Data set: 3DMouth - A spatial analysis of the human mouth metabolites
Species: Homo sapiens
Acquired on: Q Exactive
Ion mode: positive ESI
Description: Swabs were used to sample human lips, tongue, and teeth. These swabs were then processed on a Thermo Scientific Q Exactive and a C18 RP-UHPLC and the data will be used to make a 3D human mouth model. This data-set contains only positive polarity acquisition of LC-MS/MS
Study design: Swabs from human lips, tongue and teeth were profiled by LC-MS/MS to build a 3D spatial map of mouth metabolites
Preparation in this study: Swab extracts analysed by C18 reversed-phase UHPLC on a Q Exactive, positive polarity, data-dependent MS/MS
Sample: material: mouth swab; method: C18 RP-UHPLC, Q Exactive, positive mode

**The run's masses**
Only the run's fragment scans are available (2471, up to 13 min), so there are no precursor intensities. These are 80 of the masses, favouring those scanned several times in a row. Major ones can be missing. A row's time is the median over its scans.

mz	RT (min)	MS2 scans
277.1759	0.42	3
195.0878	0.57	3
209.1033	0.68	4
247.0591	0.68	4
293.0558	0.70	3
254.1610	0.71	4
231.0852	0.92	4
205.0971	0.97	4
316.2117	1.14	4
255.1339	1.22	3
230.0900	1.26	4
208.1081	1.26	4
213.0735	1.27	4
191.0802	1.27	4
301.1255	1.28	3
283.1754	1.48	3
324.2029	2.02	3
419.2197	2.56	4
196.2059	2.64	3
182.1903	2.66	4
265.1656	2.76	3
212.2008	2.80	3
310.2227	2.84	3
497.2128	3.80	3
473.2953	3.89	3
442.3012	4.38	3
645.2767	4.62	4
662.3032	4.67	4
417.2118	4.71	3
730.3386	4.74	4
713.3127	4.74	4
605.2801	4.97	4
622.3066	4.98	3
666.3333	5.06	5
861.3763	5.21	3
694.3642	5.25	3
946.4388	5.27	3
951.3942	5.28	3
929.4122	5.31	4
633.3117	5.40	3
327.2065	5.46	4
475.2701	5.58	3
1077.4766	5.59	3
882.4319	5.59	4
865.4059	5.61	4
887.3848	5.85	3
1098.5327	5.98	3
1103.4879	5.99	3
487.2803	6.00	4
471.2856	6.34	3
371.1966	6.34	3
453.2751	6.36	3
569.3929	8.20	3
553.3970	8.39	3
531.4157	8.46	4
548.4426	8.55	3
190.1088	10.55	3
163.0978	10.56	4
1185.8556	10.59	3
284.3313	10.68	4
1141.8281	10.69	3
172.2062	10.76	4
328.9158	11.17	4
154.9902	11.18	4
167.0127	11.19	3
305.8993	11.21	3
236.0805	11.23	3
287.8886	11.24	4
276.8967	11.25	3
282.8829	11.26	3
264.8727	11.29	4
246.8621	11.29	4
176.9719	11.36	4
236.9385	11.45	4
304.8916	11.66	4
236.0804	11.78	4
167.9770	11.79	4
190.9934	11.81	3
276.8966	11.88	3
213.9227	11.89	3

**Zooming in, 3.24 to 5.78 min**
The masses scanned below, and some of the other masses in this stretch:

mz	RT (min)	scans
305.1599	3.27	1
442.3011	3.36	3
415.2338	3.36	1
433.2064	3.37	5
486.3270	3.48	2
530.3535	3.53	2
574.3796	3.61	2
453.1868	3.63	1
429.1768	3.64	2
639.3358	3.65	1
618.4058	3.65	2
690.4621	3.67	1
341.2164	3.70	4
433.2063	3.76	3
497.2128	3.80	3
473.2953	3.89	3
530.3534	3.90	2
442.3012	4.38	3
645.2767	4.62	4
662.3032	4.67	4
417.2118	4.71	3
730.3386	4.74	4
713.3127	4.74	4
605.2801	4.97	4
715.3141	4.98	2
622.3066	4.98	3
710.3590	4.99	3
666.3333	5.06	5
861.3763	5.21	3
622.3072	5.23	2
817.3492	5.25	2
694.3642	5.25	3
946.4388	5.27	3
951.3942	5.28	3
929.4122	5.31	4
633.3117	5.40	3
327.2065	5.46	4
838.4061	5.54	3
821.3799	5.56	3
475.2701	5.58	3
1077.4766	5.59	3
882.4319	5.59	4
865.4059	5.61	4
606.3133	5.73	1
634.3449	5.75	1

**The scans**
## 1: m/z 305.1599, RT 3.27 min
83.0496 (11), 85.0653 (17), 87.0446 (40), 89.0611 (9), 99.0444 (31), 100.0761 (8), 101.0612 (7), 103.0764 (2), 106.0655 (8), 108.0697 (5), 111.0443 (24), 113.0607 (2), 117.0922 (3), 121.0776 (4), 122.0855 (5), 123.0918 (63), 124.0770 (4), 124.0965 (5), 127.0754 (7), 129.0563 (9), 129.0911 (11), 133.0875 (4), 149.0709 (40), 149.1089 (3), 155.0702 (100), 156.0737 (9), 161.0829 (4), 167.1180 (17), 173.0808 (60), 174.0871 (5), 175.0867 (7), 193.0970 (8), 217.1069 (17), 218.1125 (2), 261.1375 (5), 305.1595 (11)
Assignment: Likely formula C14H24O7 ([M+H]+, ion C14H25O7+). A better scan would help confirm this. (p = 0.80).
Structure candidates, most likely first:
- 1,4,7,10,13-pentaoxacyclononadecane-14,19-dione, O=C1CCCCC(=O)OCCOCCOCCOCCO1 as [M+H]+ (0.30)
- bis[2-(2-hydroxyethoxy)ethyl] hexanedioate, O=C(CCCCC(=O)OCCOCCO)OCCOCCO as [M+H-H2O]+ (0.07)
- other (0.63)

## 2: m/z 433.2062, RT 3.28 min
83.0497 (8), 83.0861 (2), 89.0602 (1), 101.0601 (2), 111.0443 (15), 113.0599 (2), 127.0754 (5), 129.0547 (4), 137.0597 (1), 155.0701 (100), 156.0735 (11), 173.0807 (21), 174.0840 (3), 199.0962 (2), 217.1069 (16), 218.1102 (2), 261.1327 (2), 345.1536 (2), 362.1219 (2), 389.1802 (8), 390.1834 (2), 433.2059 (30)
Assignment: [M+H]+ of C20H32O10; best candidate, uncertain: 1,4,7,14,17,20-hexaoxacyclohexacosane-8,13,21,26-tetrone, O=C1CCCCC(=O)OCCOCCOC(=O)CCCCC(=O)OCCOCCO1. (p = 0.67).
Structure candidates for C20H32O10 [M+H]+, most likely first:
- 1,4,7,14,17,20-hexaoxacyclohexacosane-8,13,21,26-tetrone, O=C1CCCCC(=O)OCCOCCOC(=O)CCCCC(=O)OCCOCCO1 (0.67)
- other (0.33)

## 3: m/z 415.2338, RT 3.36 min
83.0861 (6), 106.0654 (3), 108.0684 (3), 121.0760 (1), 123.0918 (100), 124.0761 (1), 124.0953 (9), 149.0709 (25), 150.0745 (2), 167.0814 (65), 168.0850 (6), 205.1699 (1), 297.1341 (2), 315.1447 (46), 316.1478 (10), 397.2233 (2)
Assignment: Ion formula probably C22H31N4O4+. (p = 0.78)

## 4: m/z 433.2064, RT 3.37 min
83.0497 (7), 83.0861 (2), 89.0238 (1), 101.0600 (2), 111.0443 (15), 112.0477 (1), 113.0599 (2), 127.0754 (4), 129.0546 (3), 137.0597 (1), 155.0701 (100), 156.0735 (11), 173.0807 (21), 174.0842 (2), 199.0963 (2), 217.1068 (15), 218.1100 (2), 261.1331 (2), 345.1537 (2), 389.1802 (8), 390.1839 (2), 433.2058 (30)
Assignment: [M+H]+ of C20H32O10; best candidate, uncertain: 1,4,7,14,17,20-hexaoxacyclohexacosane-8,13,21,26-tetrone, O=C1CCCCC(=O)OCCOCCOC(=O)CCCCC(=O)OCCOCCO1. (p = 0.67). Class: Carboxylic acids and derivatives.
Structure candidates for C20H32O10 [M+H]+, most likely first:
- 1,4,7,14,17,20-hexaoxacyclohexacosane-8,13,21,26-tetrone, O=C1CCCCC(=O)OCCOCCOC(=O)CCCCC(=O)OCCOCCO1 (0.67)
- other (0.33)

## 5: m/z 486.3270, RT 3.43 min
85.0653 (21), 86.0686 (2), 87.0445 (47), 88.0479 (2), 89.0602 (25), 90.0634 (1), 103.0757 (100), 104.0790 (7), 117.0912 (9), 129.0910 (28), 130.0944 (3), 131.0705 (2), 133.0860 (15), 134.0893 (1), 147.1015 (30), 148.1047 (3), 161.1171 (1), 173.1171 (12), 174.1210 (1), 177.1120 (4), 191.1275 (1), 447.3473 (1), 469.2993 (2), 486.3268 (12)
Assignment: [M+NH4]+ of C22H44O10; best candidate, uncertain: C=CCOCCOCCOCCOCCOCCOCCOCCOCCOCCOC. (p = 0.61). Class: Organooxygen compounds.
Structure candidates for C22H44O10 [M+NH4]+, most likely first:
- C=CCOCCOCCOCCOCCOCCOCCOCCOCCOCCOC (0.61)
- other (0.39)

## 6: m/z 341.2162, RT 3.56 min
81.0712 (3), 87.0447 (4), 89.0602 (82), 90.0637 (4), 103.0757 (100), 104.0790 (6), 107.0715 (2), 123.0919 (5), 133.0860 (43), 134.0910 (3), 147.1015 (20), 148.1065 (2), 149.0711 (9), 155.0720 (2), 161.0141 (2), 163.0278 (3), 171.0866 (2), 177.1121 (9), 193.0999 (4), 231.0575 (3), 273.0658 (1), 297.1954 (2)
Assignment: [M+H]+ of C15H32O8; a weak lead is COCCOCCOCCOCCOCCOCCOCCO or something close to it. (p = 0.52).
Structure candidates for C15H32O8 [M+H]+, most likely first:
- COCCOCCOCCOCCOCCOCCOCCO (0.50)
- other (0.50)

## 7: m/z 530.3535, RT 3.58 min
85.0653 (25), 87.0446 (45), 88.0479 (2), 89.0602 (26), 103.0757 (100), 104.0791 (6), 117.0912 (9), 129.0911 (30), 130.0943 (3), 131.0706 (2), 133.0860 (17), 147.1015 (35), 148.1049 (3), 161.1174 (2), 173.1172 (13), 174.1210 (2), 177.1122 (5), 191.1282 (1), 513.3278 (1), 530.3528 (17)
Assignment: [M+NH4]+ of C24H48O11; best candidate, uncertain: C=CCOCCOCCOCCOCCOCCOCCOCCOCCOCCOCCOC. (p = 0.53).
Structure candidates for C24H48O11 [M+NH4]+, most likely first:
- C=CCOCCOCCOCCOCCOCCOCCOCCOCCOCCOCCOC (0.53)
- C=COCCCOCCOCCOCCOCCOCCOCCOCCOCCOCCOC (0.03)
- other (0.44)

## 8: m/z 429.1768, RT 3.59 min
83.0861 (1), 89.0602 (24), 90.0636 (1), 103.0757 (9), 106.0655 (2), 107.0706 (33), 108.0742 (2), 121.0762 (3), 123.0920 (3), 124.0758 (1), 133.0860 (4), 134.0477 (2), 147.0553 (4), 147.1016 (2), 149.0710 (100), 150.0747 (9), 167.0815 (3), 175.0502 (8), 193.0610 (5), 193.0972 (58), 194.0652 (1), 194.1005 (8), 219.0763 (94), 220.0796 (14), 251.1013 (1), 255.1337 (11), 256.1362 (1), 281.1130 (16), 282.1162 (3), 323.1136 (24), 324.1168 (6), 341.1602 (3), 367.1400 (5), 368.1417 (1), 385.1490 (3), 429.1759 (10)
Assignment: Ion formula probably C21H25N4O6+. (p = 0.56).
Structure candidates for C21H24N4O6 [M+H]+, most likely first:
- Cc1ccc(NC(=O)Nc2ccc(C)c(NC(=O)OCCOCCO)c2)cc1N=C=O (in silico) (0.14)
- other (0.86)

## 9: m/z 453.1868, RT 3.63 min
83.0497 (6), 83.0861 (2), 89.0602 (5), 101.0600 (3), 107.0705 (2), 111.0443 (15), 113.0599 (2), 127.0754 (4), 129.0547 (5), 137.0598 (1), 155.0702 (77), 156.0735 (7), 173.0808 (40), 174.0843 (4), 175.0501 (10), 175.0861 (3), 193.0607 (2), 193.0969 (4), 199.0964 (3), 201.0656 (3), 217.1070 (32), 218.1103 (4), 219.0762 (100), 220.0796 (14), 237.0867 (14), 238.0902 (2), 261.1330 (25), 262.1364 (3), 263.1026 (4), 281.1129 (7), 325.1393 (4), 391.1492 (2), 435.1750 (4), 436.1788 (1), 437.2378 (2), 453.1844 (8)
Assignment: Ranked ion formulas (unconfirmed): C21H29N2O9+ 0.80. Top candidate: [M+H]+ of C21H28N2O9. Low-mass fragments fit 83.0497 C5H7O+.

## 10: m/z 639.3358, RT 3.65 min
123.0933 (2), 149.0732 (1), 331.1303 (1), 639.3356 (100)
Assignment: Likely formula C28H56O13 ([M+K]+, ion C28H56KO13+). Another ion of the same compound would help confirm this. (p = 0.86)

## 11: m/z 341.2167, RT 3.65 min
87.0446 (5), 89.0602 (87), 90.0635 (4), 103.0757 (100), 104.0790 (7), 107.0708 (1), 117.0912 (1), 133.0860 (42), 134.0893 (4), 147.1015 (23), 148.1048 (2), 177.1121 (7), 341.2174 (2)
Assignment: [M+H]+ of C15H32O8; a weak lead is COCCOCCOCCOCCOCCOCCOCCO or something close to it. (p = 0.52).
Structure candidates for C15H32O8 [M+H]+, most likely first:
- COCCOCCOCCOCCOCCOCCOCCO (0.50)
- other (0.50)

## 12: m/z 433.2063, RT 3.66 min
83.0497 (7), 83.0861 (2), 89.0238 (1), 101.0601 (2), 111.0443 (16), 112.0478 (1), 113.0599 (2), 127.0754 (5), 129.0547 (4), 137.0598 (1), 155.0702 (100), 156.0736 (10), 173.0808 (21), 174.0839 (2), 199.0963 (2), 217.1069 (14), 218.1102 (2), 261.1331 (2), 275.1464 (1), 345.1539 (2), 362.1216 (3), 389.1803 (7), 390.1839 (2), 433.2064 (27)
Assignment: [M+H]+ of C20H32O10; best candidate, uncertain: 1,4,7,14,17,20-hexaoxacyclohexacosane-8,13,21,26-tetrone, O=C1CCCCC(=O)OCCOCCOC(=O)CCCCC(=O)OCCOCCO1. (p = 0.67). Class: Carboxylic acids and derivatives.
Structure candidates for C20H32O10 [M+H]+, most likely first:
- 1,4,7,14,17,20-hexaoxacyclohexacosane-8,13,21,26-tetrone, O=C1CCCCC(=O)OCCOCCOC(=O)CCCCC(=O)OCCOCCO1 (0.67)
- other (0.33)

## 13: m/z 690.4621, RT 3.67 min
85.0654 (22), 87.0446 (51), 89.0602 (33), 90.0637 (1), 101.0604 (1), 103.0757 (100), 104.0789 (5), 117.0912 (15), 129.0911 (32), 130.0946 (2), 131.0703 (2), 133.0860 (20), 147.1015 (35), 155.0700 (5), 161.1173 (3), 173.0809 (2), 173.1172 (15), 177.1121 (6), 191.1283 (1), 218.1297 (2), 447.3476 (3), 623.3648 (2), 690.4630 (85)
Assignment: Ion formula probably C32H68NO14+. (p = 0.52)

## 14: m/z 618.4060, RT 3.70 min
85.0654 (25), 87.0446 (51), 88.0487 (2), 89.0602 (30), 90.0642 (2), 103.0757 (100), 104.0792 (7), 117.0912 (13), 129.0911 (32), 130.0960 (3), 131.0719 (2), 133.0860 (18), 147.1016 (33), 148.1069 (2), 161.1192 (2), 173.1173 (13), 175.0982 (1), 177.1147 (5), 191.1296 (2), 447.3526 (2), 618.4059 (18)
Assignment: Comes out with scan 10, and together they fit one molecule, C28H56O13, as [M+K]+ there and [M+NH4]+ here. [M+NH4]+ of C28H56O13; best candidate, uncertain: C=CCOCCOCCOCCOCCOCCOCCOCCOCCOCCOCCOCCOCCOC. (p = 0.58).
Structure candidates for C28H56O13 [M+NH4]+, most likely first:
- C=CCOCCOCCOCCOCCOCCOCCOCCOCCOCCOCCOCCOCCOC (0.58)
- COCCOCCOCCOCCOCCOCCOCCOCCOCCOCCOCCOC1CCCCO1 (0.05)
- C=COCCCOCCOCCOCCOCCOCCOCCOCCOCCOCCOCCOCCOC (0.03)
- other (0.34)

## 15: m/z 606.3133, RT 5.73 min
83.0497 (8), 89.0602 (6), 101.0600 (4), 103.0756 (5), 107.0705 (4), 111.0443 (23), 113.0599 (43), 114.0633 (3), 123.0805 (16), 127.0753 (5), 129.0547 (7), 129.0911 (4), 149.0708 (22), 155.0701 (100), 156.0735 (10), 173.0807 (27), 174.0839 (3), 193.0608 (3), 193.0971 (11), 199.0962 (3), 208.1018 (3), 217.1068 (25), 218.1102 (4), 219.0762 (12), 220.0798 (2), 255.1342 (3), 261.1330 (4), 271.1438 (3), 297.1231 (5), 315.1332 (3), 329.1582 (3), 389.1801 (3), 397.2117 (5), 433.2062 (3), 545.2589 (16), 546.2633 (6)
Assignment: Low-mass fragments fit 89.0602 C4H9O2+, 83.0497 C5H7O+.

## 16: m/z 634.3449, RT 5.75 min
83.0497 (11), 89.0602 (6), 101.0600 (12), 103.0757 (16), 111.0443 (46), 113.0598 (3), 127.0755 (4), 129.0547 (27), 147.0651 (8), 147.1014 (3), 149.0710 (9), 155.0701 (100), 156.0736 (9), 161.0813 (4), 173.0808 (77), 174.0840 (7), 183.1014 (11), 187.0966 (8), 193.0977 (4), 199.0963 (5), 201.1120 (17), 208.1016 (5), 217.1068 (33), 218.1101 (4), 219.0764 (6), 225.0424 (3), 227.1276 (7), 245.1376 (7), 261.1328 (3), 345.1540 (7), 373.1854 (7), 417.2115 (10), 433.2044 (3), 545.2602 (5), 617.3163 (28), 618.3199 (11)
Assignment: Low-mass fragments fit 89.0602 C4H9O2+, 83.0497 C5H7O+.

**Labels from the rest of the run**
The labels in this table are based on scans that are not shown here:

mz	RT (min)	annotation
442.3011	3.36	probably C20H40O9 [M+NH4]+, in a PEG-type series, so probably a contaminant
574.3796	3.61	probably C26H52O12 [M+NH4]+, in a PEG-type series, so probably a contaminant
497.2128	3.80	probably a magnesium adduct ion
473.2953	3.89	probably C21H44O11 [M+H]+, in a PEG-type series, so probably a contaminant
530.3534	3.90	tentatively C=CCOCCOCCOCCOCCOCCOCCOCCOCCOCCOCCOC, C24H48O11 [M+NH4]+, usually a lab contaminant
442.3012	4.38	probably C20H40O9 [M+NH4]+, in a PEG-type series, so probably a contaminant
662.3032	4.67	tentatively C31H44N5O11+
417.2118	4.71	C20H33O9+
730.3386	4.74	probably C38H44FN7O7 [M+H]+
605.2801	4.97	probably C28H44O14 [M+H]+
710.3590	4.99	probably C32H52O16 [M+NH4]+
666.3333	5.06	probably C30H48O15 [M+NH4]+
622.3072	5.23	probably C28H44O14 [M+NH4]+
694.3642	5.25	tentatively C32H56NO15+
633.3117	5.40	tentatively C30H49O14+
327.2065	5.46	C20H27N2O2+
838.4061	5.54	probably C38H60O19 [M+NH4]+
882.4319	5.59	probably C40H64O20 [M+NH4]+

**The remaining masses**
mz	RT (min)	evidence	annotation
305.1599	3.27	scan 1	probably C14H24O7 [M+H]+, in a PEG-type series, so probably a contaminant
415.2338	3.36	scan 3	tentatively C22H31N4O4+
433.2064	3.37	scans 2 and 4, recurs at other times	tentatively 1,4,7,14,17,20-hexaoxacyclohexacosane-8,13,21,26-tetrone, C20H32O10 [M+H]+, usually a lab contaminant (perhaps background, or a peak's tail)
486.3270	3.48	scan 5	tentatively C=CCOCCOCCOCCOCCOCCOCCOCCOCCOCCOC, C22H44O10 [M+NH4]+, usually a lab contaminant
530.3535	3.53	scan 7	tentatively C=CCOCCOCCOCCOCCOCCOCCOCCOCCOCCOCCOC, C24H48O11 [M+NH4]+, usually a lab contaminant
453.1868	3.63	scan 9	not assigned
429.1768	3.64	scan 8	tentatively C21H25N4O6+
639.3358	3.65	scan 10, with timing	probably [M+K]+ of the molecule that gives 618.4058 (tentatively C=CCOCCOCCOCCOCCOCCOCCOCCOCCOCCOCCOCCOCCOC), usually a lab contaminant
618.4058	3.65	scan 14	tentatively C=CCOCCOCCOCCOCCOCCOCCOCCOCCOCCOCCOCCOCCOC, C28H56O13 [M+NH4]+, usually a lab contaminant
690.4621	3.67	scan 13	tentatively C32H68NO14+, in a PEG-type series, so probably a contaminant
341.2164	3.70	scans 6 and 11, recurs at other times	tentatively COCCOCCOCCOCCOCCOCCOCCO or an isomer, C15H32O8 [M+H]+, usually a lab contaminant (perhaps background, or a peak's tail)
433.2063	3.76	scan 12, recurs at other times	tentatively 1,4,7,14,17,20-hexaoxacyclohexacosane-8,13,21,26-tetrone, C20H32O10 [M+H]+, usually a lab contaminant (perhaps background, or a peak's tail)
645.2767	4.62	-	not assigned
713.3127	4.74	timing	probably [M+H-NH3]+ of the molecule that gives 730.3386 (C38H44FN7O7)
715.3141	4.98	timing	probably [M+Na]+ of the molecule that gives 710.3590 (C32H52O16)
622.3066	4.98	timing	probably [M+NH4]+ of the molecule that gives 605.2801 (C28H44O14)
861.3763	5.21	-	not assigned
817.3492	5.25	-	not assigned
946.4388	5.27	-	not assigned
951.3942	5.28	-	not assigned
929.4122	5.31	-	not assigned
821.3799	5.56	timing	probably [M+H]+ of the molecule that gives 838.4061 (C38H60O19)
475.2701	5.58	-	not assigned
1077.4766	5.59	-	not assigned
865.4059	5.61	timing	probably [M+H]+ of the molecule that gives 882.4319 (C40H64O20)
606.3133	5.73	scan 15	not assigned
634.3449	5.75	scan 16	not assigned

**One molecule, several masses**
- At 3.65 min, 2 masses probably come from one molecule, tentatively C=CCOCCOCCOCCOCCOCCOCCOCCOCCOCCOCCOCCOCCOC (C28H56O13), usually a lab contaminant: 618.4058 [M+NH4]+ and 639.3358 [M+K]+.
- At 4.74 min, 2 masses probably come from one molecule, C38H44FN7O7: 730.3386 [M+H]+ and 713.3127 [M+H-NH3]+.
- At 4.97 min, 2 masses probably come from one molecule, C28H44O14: 605.2801 [M+H]+ and 622.3066 [M+NH4]+.
- At 4.99 min, 2 masses probably come from one molecule, C32H52O16: 710.3590 [M+NH4]+ and 715.3141 [M+Na]+.
- At 5.54 min, 2 masses probably come from one molecule, C38H60O19: 838.4061 [M+NH4]+ and 821.3799 [M+H]+.
- At 5.59 min, 2 masses probably come from one molecule, C40H64O20: 882.4319 [M+NH4]+ and 865.4059 [M+H]+.